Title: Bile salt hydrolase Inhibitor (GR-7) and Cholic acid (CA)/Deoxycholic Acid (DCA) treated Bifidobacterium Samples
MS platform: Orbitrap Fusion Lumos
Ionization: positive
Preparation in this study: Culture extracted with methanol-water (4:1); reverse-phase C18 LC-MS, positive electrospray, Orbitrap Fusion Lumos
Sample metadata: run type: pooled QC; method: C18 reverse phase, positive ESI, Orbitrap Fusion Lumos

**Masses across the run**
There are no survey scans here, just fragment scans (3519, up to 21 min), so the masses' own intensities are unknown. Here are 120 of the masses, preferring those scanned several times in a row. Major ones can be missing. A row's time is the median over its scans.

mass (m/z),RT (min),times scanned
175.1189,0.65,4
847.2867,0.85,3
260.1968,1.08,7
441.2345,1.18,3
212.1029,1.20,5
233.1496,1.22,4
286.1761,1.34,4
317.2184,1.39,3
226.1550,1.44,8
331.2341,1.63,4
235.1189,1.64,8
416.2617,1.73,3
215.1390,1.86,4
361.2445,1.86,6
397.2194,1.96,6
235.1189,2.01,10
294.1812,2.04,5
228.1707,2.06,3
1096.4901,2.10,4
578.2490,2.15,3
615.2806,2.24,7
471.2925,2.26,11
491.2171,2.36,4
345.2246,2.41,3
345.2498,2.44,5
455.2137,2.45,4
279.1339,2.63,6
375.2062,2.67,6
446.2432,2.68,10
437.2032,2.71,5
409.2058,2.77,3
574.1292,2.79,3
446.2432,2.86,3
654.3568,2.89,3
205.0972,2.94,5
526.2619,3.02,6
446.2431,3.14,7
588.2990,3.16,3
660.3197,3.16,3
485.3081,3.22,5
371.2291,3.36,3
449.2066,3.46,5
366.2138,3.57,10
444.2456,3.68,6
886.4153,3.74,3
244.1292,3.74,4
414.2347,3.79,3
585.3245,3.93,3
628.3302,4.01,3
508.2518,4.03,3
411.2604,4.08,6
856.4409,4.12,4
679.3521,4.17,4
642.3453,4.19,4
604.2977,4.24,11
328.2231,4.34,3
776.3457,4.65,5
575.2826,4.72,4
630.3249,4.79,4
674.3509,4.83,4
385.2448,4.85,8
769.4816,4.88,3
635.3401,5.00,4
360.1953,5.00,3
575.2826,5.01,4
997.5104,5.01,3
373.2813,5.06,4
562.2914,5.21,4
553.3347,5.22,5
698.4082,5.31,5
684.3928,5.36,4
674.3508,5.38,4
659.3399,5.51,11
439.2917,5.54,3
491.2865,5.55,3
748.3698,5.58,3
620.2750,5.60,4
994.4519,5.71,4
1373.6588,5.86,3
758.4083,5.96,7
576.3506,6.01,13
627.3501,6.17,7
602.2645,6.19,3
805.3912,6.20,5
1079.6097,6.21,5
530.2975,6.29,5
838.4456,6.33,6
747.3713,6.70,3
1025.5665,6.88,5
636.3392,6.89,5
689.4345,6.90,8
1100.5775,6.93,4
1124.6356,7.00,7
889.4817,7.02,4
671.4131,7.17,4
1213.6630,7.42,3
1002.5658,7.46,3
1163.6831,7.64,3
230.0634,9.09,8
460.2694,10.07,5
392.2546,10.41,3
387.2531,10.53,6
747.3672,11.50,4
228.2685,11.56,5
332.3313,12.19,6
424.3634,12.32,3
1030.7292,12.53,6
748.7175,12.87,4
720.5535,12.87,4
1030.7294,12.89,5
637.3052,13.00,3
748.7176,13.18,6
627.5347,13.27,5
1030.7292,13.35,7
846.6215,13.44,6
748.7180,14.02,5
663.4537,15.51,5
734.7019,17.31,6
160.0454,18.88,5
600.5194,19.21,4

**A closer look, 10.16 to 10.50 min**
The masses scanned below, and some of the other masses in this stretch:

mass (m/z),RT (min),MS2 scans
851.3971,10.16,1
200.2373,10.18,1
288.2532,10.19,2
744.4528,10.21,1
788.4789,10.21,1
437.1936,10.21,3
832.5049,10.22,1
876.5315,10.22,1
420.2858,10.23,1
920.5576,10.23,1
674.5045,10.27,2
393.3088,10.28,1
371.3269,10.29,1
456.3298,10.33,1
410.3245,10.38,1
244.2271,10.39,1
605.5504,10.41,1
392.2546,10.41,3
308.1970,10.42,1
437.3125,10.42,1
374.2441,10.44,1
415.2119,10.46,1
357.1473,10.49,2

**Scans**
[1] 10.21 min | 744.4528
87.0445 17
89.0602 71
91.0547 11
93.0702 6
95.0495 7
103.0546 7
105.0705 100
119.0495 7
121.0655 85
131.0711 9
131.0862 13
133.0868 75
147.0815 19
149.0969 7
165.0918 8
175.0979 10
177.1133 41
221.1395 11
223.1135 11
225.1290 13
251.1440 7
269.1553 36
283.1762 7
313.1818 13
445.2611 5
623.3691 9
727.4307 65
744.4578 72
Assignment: Low-mass fragments fit 103.0546 C8H7+, 95.0495 C6H7O+, 93.0702 C7H9+.

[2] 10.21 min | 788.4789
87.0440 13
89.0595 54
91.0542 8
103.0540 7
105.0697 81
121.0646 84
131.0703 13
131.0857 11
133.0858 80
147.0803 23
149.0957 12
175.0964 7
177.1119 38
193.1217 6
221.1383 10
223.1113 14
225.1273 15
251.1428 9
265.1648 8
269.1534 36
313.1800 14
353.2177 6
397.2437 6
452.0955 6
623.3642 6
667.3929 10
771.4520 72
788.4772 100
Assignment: Likely formula C40H66O14 ([M+NH4]+, ion C40H70NO14+). (p = 0.77).
Peak assignments:
- 87.0440 = C4H7O2+
- 89.0595 = C4H9O2+
- 91.0542 = C7H7+
- 103.0540 = C8H7+
- 105.0697 = C8H9+
- 121.0646 = C8H9O+
- 131.0703 = C6H11O3+
- 131.0857 = C10H11+
- 133.0858 = C6H13O3+
- 147.0803 = C10H11O+
- 149.0957 = C10H13O+
- 175.0964 = C8H15O4+
- 177.1119 = C8H17O4+
- 193.1217 = C12H17O2+
- 221.1383 = C10H21O5+
- 223.1113 = C16H15O+
- 225.1273 = C16H17O+
- 251.1428 = C18H19O+
- 265.1648 = C12H25O6+
- 269.1534 = C18H21O2+
- 313.1800 = C20H25O3+
- 353.2177 = C16H33O8+
- 397.2437 = C18H37O9+
- 623.3642 = C30H55O13+
- 667.3929 = C35H57NO11+•
- 771.4520 = C40H67O14+ (loss of NH3)
- 788.4772 = precursor

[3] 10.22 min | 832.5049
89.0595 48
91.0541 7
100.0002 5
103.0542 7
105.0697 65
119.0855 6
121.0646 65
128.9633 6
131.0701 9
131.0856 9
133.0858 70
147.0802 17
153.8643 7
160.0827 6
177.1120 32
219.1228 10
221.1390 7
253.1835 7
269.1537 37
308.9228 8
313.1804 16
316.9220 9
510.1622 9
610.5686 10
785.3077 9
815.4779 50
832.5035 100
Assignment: Likely formula C42H70O15 ([M+NH4]+, ion C42H74NO15+). (p = 0.80).
Peak assignments:
- 89.0595 = C4H9O2+
- 91.0541 = C7H7+
- 103.0542 = C8H7+
- 105.0697 = C8H9+
- 119.0855 = C9H11+
- 121.0646 = C8H9O+
- 131.0701 = C6H11O3+
- 131.0856 = C10H11+
- 133.0858 = C6H13O3+
- 147.0802 = C10H11O+
- 177.1120 = C8H17O4+
- 219.1228 = C10H19O5+
- 221.1390 = C10H21O5+
- 269.1537 = C18H21O2+
- 313.1804 = C20H25O3+
- 815.4779 = C42H71O15+ (loss of NH3)
- 832.5035 = precursor

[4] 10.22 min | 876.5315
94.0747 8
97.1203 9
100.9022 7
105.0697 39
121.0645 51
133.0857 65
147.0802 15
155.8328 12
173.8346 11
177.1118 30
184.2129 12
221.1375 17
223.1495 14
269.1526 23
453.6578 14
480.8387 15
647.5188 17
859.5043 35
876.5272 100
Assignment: Ion formula probably C44H78NO16+. This scan alone may not settle the call. (p = 0.69).
Peak assignments:
- 105.0697 = C8H9+
- 121.0645 = C8H9O+
- 133.0857 = C6H13O3+
- 147.0802 = C10H11O+
- 177.1118 = C8H17O4+
- 221.1375 = C10H21O5+
- 269.1526 = C18H21O2+
- 859.5043 = C44H75O16+ (loss of NH3)
- 876.5272 = precursor

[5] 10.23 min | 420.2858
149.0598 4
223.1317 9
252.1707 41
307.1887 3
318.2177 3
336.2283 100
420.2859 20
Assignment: Likely formula C23H37N3O4 ([M+H]+, ion C23H38N3O4+). (p = 0.72).
Peak assignments:
- 252.1707 = C13H22N3O2+
- 336.2283 = C18H30N3O3+ (loss of C5H8O)
- 420.2859 = precursor

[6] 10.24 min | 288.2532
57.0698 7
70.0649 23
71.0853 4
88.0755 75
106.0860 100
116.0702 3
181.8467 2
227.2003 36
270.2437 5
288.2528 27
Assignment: Level 2: Lauryl diethanolamide | C16H33NO3 | [M+H]+ | CCCCCCCCCCCC(=O)N(CCO)CCO Chain, branch and double-bond positions are not determined. Class: Lipids and lipid-like molecules / Fatty Acyls.
Peak assignments:
- 57.0698 = C4H9+
- 70.0649 = C4H8N+
- 71.0853 = C5H11+
- 88.0755 = C4H10NO+
- 106.0860 = C4H12NO2+
- 227.2003 = C14H27O2+ (loss of C2H7NO)
- 288.2528 = precursor

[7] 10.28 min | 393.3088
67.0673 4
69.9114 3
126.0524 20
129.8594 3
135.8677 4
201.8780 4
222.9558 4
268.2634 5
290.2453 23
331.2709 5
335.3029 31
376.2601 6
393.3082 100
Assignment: [M+Na]+ of C21H42N2O3; probably Myristamidopropyl betaine, CCCCCCCCCCCCCC(=O)NCCC[N+](C)(C)CC(=O)[O-] or a near isomer. (p = 0.71). Class: Carboxylic acids and derivatives.
Peak assignments:
- 126.0524 = C4H9NNaO2+
- 268.2634 = C17H34NO+
- 290.2453 = C17H33NNaO+
- 331.2709 = C19H36N2NaO+ (loss of C2H6O2)
- 335.3029 = C19H40N2NaO+ (loss of C2H2O2)
- 393.3082 = precursor

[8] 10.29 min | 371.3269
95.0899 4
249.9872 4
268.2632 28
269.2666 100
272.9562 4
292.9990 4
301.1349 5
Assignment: Appears at about the same time as scan 7, and together they fit one molecule, C21H42N2O3, as [M+Na]+ there and [M+H]+ here. So this ion is probably C21H43N2O3+.

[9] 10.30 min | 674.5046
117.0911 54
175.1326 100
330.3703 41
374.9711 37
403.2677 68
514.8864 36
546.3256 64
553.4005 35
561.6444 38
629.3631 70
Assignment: Ion formula C33H72NO12+; adduct and structure open. This scan alone may not settle the call.

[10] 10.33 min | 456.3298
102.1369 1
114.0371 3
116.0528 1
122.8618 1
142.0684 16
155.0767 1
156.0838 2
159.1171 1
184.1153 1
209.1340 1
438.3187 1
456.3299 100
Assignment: Formula candidates: C29H46NOS+, score 0.23.

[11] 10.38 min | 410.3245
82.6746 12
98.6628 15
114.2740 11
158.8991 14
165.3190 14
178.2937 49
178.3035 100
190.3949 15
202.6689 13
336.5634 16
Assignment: Ion formula C22H45NNaO4+; adduct and structure open. Another ion of the same compound would help confirm this. Some main peaks are unassigned, so the spectrum may be mixed.

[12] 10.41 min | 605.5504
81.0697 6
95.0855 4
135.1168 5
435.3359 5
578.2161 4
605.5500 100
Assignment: Ion formula probably C39H73O4+. (p = 0.82). Class: Glycerolipids.
Peak assignments:
- 81.0697 = C6H9+
- 95.0855 = C7H11+
- 135.1168 = C10H15+
- 605.5500 = precursor

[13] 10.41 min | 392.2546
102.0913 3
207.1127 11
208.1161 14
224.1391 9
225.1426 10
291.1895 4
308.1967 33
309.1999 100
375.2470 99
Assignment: Ion formula C21H34N3O4+; adduct and structure open. This scan alone may not settle the call. Some main peaks are unassigned, so the spectrum may be mixed.

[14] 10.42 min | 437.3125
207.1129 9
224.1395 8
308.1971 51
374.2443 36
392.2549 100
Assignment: Ion formula probably C23H41N4O4+. (p = 0.54).
Peak assignments:
- 207.1129 = C11H15N2O2+
- 224.1395 = C11H18N3O2+
- 308.1971 = C16H26N3O3+
- 374.2443 = C21H32N3O3+
- 392.2549 = C21H34N3O4+ (loss of C2H7N)

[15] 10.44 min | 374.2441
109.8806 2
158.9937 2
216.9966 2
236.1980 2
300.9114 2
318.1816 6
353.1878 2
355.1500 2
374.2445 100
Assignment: Ion formula C21H32N3O3+; adduct and structure open. Another ion of the same compound would help confirm this.

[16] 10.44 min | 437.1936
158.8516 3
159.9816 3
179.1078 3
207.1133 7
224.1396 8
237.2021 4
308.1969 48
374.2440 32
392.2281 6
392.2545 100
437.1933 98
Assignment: Ion formula C24H30NaO6+; adduct and structure open. This scan alone may not settle the call.

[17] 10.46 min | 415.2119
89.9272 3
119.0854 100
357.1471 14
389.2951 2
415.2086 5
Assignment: Ion formula C24H31O6+; adduct and structure open. This scan alone may not settle the call. (p = 0.95).
Peak assignments:
- 119.0854 = C9H11+
- 415.2086 = precursor

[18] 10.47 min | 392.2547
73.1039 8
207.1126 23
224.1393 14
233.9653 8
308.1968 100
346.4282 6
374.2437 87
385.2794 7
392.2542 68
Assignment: Ion formula C21H34N3O4+; adduct and structure open. (p = 1.00). Class: Benzene and substituted derivatives.
Peak assignments:
- 207.1126 = C11H15N2O2+
- 224.1393 = C11H18N3O2+
- 308.1968 = C16H26N3O3+ (loss of C5H8O)
- 374.2437 = C21H32N3O3+ (loss of H2O)
- 392.2542 = precursor

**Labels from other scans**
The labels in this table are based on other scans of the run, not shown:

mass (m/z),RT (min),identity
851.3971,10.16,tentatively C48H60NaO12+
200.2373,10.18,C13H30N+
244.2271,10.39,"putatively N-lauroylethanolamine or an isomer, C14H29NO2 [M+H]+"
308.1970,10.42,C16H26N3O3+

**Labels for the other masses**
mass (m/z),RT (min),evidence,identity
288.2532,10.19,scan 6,"putatively Lauryl diethanolamide or an isomer, C16H33NO3 [M+H]+, usually a lab contaminant"
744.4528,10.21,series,"likely an ethoxylated polymer, in a series with steps of C2H4O"
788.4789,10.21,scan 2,"probably C40H66O14 [M+NH4]+, in a PEG-type series, so probably a contaminant"
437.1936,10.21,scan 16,probably C24H30NaO6+
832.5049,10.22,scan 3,"probably C42H70O15 [M+NH4]+, in a PEG-type series, so probably a contaminant"
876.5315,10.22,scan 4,"tentatively C44H78NO16+, in a PEG-type series, so probably a contaminant"
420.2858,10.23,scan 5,probably C23H37N3O4 [M+H]+
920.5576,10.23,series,"likely an ethoxylated polymer, in a series with steps of C2H4O"
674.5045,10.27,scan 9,probably C33H72NO12+
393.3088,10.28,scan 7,"likely Myristamidopropyl betaine or an isomer, C21H42N2O3 [M+Na]+, usually a lab contaminant"
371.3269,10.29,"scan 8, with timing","probably [M+H]+ of the molecule that gives 393.3088 (likely Myristamidopropyl betaine or an isomer), usually a lab contaminant"
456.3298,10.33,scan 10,no label
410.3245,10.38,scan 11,probably C22H45NNaO4+ (the spectrum may be mixed)
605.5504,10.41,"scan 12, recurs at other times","tentatively C39H73O4+ (perhaps background, or a peak's tail)"
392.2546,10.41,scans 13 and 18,probably C21H34N3O4+ (the spectrum may be mixed)
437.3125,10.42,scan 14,tentatively C23H41N4O4+
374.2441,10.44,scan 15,probably C21H32N3O3+
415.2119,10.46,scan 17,probably C24H31O6+
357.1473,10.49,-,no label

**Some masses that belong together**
- At 10.28 min, 2 masses probably come from one molecule, likely Myristamidopropyl betaine or an isomer (C21H42N2O3), usually a lab contaminant: 393.3088 [M+Na]+ and 371.3269 [M+H]+.